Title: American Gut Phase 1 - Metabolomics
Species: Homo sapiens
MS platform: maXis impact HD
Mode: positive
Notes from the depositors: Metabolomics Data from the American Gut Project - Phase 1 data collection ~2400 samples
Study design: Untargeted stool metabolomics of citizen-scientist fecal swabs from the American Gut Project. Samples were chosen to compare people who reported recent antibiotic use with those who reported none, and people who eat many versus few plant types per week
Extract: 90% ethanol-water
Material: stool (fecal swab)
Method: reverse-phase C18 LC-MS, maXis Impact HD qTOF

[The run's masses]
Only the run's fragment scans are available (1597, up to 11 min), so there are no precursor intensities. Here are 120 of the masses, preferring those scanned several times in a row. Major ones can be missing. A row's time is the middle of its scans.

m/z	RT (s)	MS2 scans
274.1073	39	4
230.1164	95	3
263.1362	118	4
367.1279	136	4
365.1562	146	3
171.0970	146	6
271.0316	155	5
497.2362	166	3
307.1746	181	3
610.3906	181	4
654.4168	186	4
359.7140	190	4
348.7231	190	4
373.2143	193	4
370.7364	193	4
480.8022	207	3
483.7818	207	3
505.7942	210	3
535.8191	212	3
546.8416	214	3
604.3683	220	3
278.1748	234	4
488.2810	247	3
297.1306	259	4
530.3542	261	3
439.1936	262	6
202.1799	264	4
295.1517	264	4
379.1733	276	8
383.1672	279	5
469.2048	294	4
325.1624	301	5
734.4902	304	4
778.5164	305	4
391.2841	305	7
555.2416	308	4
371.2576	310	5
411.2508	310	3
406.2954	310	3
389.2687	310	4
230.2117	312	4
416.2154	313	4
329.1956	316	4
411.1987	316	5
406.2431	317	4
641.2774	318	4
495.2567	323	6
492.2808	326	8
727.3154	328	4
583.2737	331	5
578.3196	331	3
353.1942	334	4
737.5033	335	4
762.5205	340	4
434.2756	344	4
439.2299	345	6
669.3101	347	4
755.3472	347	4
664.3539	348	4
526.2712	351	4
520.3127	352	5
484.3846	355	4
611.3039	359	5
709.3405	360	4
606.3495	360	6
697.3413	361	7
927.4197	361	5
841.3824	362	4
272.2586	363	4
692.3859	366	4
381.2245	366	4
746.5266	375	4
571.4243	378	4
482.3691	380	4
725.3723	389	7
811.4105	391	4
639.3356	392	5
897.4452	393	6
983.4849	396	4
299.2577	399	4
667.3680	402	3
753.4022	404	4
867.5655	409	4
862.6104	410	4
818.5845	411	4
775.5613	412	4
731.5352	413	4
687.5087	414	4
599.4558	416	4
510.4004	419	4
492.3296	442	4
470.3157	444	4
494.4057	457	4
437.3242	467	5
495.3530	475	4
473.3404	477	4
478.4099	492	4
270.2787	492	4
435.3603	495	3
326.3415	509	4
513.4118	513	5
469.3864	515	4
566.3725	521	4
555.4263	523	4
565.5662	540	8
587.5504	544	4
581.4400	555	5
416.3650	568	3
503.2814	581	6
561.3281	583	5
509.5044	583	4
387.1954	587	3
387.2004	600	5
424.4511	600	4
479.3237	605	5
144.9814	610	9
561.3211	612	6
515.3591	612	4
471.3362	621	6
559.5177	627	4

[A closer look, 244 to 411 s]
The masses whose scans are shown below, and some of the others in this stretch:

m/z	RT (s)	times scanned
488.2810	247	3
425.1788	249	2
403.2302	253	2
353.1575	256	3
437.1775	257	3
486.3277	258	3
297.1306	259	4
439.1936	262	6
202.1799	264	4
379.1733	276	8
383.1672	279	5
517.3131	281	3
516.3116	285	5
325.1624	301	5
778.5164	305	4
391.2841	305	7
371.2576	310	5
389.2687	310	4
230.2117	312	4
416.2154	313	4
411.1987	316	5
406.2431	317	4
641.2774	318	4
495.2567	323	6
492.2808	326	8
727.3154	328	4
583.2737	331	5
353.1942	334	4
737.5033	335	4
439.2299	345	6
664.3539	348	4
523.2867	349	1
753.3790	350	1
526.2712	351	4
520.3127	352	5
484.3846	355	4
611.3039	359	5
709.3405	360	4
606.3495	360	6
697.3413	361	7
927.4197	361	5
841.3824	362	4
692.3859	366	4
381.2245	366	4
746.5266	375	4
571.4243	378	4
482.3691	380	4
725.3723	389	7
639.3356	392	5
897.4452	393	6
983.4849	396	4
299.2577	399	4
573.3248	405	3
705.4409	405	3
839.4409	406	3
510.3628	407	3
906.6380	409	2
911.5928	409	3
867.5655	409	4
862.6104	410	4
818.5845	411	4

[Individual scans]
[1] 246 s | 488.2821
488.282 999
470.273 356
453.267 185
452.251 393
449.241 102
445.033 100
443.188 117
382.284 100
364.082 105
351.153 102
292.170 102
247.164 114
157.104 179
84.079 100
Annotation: Mass differences fit H2O to 470.273. Formula: undetermined. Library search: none.

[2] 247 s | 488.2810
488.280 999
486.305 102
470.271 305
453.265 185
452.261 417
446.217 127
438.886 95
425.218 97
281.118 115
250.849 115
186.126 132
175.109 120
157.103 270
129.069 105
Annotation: Mass differences fit H2O to 470.271, 2 H2O to 452.261. By mass alone: 129.069 C10H9+. Formula: undetermined. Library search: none.

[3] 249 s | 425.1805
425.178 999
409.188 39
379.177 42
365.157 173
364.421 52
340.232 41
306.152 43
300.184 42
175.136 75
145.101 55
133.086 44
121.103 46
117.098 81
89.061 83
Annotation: Ion formula probably C19H30NaO9+. This scan alone may not settle the call.

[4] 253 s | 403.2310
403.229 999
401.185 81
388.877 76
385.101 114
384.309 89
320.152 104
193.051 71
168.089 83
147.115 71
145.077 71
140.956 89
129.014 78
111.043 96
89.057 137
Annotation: Ion formula probably C24H35O3S+. This scan alone may not settle the call.

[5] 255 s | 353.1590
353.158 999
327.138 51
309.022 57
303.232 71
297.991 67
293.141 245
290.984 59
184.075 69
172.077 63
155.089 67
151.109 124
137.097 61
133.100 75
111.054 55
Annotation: Composition C16H26NaO7+; not identified further. This scan alone may not settle the call.

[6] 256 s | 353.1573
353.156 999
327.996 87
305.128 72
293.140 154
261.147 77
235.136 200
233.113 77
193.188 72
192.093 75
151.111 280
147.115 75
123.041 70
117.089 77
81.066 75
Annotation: Ion formula probably C16H26NaO7+.

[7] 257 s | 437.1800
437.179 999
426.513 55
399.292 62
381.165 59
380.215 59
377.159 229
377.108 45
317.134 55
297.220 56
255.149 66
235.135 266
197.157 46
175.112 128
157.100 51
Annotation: Ion formula probably C20H30NaO9+. This scan alone may not settle the call.

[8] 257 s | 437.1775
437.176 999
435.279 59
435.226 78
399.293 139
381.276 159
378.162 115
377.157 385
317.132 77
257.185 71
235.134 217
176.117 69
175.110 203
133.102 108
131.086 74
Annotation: Ion formula probably C20H30NaO9+. (p = 0.83).
Annotated peaks:
  m/z 437.176 C20H30NaO9+ (precursor)
  m/z 377.157 C18H26NaO7+ (loss of C2H4O2)
  m/z 235.134 C14H19O3+
  m/z 175.110 C12H15O+
  m/z 133.102 C10H13+
  m/z 131.086 C10H11+

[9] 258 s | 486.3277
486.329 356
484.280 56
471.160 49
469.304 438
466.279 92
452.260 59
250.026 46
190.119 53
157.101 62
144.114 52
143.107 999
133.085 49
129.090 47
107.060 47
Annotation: Ion formula probably C22H48NO10+. Another ion of the same compound would help confirm this. (p = 0.72).
Annotated peaks:
  m/z 486.329 C22H48NO10+ (precursor)
  m/z 157.101 C12H13+
  m/z 143.107 C8H15O2+
  m/z 133.085 C6H13O3+
  m/z 129.090 C7H13O2+

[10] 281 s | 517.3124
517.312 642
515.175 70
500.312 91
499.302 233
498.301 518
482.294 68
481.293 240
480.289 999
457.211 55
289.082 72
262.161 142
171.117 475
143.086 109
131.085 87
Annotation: By mass alone: 171.117 C13H15+, 143.086 C11H11+, 131.085 C10H11+. Formula: undetermined. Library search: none.

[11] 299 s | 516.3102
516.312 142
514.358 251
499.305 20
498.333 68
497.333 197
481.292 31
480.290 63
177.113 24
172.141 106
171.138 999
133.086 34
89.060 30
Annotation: Formula candidates: C33H42NO4+, score 0.16. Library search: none.

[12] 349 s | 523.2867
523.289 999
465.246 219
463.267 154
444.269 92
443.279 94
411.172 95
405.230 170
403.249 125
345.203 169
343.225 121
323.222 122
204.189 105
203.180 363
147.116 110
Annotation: Ion formula probably C26H44NaO9+. (p = 0.57).
Annotated peaks:
  m/z 523.289 C26H44NaO9+ (precursor)
  m/z 403.249 C24H35O5+
  m/z 345.203 C19H30NaO4+
  m/z 343.225 C20H32NaO3+
  m/z 323.222 C19H31O4+
  m/z 203.180 C15H23+
  m/z 147.116 C11H15+

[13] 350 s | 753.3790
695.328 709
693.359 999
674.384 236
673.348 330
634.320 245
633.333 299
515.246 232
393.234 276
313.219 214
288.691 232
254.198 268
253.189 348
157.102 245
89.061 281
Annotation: Mass differences fit C2H4O2 to 693.359. By mass alone: 157.102 C12H13+. Formula: undetermined. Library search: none.

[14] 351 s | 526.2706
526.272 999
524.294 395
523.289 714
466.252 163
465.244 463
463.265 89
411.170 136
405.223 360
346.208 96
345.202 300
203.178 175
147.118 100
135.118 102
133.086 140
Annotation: By mass alone: 135.118 C10H15+, 133.086 C6H13O3+. Often a marker: 133.086 (polyethylene glycol unit); isomers are possible. Formula: undetermined. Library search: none.

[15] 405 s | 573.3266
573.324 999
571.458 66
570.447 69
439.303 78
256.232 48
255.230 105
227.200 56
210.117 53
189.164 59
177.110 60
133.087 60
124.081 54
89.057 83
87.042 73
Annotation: Ion formula probably C29H49O11+.

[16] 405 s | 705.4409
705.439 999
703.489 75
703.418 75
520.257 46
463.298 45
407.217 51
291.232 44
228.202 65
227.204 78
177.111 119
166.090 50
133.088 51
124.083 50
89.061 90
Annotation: Composition C34H66NaO13+; not identified further. This scan alone may not settle the call.

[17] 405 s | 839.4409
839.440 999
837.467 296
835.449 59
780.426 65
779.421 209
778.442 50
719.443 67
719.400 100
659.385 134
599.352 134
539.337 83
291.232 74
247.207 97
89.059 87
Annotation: Ion formula probably C41H68NaO16+. This scan alone may not settle the call. (p = 0.80).
Annotated peaks:
  m/z 839.440 C41H68NaO16+ (precursor)
  m/z 778.442 C40H67NaO13+•
  m/z 659.385 C30H59O15+
  m/z 599.352 C33H52NaO8+
  m/z 291.232 C19H31O2+
  m/z 247.207 C17H27O+
  m/z 89.059 C4H9O2+

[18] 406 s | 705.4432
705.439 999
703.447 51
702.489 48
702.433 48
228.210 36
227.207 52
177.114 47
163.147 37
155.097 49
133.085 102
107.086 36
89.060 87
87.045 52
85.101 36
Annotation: Ion formula probably C34H66NaO13+. This scan alone may not settle the call.

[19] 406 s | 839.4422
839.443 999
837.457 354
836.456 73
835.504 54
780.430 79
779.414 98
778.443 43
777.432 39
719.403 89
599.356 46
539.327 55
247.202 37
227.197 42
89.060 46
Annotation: Ion formula probably C41H68NaO16+. This scan alone may not settle the call.

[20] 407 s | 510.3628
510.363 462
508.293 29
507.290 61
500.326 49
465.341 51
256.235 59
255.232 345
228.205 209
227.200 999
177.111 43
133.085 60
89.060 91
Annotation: Ion formula probably C25H52NO9+. (p = 0.66).
Annotated peaks:
  m/z 510.363 C25H52NO9+ (precursor)
  m/z 465.341 C24H49O8+ (loss of CH3NO)
  m/z 255.232 C16H31O2+
  m/z 227.200 C14H27O2+
  m/z 177.111 C8H17O4+
  m/z 133.085 C6H13O3+
  m/z 89.060 C4H9O2+
Candidates for C25H48O9 [M+NH4]+, with the chance of each:
  CCCCCCCCCCCC(=O)OCCOCCOCCOCCOCCOCC(=O)OC, p=0.42
  CCCCCCCCCCCC(=O)OCCOCCOCCOCCOCCOCCC(=O)O, p=0.12
  none of these, p=0.46

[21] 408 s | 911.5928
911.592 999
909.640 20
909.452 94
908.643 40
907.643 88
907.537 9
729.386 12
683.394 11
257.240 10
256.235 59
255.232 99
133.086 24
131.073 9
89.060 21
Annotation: [M+Na]+ of C44H88O17; probably CCCCCCCCCCCCCC(=O)OCCOCCOCCOCCOCCOCCOCCOCCOCCOCCOCCOCCOCCOCCOCCO or a near isomer.

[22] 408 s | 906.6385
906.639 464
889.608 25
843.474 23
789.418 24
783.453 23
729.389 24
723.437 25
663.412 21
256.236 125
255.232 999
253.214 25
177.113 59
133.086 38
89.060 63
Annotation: Comes out with scan 21, and together they fit one molecule, C44H88O17, as [M+Na]+ there and [M+NH4]+ here. So this ion is probably C44H92NO17+.
Annotated peaks:
  m/z 906.639 C44H92NO17+ (precursor)
  m/z 255.232 C16H31O2+
  m/z 89.060 C4H9O2+

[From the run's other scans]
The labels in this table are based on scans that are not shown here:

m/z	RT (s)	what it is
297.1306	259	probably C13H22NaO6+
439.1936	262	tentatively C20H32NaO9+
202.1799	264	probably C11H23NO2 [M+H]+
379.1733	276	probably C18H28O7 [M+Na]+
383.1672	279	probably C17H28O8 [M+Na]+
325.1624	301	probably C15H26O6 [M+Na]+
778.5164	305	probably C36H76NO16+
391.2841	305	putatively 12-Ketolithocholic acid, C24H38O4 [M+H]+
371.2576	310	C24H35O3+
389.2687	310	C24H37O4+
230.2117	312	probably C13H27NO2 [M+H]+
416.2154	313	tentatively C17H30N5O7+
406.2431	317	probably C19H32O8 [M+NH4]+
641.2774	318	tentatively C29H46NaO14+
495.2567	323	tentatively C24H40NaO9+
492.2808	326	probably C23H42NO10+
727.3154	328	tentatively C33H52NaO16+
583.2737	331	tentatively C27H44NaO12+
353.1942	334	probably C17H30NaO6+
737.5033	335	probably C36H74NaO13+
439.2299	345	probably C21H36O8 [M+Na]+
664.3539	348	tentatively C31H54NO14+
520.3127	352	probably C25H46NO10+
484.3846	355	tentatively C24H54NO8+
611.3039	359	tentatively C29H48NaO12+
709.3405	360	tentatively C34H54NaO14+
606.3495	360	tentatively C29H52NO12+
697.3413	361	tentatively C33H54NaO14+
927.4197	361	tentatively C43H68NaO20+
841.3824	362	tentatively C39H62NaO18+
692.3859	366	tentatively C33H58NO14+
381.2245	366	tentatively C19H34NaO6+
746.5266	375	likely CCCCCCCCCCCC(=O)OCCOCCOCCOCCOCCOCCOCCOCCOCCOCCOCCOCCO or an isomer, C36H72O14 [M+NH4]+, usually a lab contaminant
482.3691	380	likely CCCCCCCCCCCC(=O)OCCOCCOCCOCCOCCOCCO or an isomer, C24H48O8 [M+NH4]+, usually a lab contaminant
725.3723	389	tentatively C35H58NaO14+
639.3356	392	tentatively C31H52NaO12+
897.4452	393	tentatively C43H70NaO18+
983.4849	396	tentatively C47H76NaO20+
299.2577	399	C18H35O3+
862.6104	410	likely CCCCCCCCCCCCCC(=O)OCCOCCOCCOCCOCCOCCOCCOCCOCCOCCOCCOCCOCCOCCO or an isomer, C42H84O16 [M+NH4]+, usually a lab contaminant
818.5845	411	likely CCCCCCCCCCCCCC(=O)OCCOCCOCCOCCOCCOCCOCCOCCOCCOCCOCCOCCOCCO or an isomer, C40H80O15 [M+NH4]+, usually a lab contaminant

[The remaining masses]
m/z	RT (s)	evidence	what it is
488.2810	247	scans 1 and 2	unknown
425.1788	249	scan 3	tentatively C19H30NaO9+
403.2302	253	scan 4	tentatively C24H35O3S+
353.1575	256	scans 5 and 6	probably C16H26NaO7+
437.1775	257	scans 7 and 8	tentatively C20H30NaO9+
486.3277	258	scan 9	tentatively C22H48NO10+
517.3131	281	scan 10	unknown
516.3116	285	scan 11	unknown
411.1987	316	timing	probably [M+Na]+ of the molecule that gives 406.2431 (C19H32O8)
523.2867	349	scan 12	tentatively C26H44NaO9+
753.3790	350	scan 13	unknown
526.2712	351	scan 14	unknown
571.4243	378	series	likely an ethoxylated polymer, in a series 44.026 Da apart in neutral mass
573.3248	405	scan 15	tentatively C29H49O11+
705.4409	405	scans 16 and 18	probably C34H66NaO13+
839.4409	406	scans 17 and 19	tentatively C41H68NaO16+
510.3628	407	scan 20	tentatively C25H52NO9+
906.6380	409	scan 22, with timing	probably [M+NH4]+ of the molecule that gives 911.5928 (C44H88O17), usually a lab contaminant
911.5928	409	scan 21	likely CCCCCCCCCCCCCC(=O)OCCOCCOCCOCCOCCOCCOCCOCCOCCOCCOCCOCCOCCOCCOCCO or an isomer, C44H88O17 [M+Na]+, usually a lab contaminant
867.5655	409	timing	probably [M+Na]+ of the molecule that gives 862.6104 (C42H84O16), usually a lab contaminant

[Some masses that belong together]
- At 317 s, 2 masses probably come from one molecule, C19H32O8: 406.2431 [M+NH4]+ and 411.1987 [M+Na]+.
- At 409 s, 2 masses probably come from one molecule, likely CCCCCCCCCCCCCC(=O)OCCOCCOCCOCCOCCOCCOCCOCCOCCOCCOCCOCCOCCOCCOCCO or an isomer (C44H88O17), usually a lab contaminant: 911.5928 [M+Na]+ and 906.6380 [M+NH4]+.
- At 410 s, 2 masses probably come from one molecule, likely CCCCCCCCCCCCCC(=O)OCCOCCOCCOCCOCCOCCOCCOCCOCCOCCOCCOCCOCCOCCO or an isomer (C42H84O16), usually a lab contaminant: 862.6104 [M+NH4]+ and 867.5655 [M+Na]+.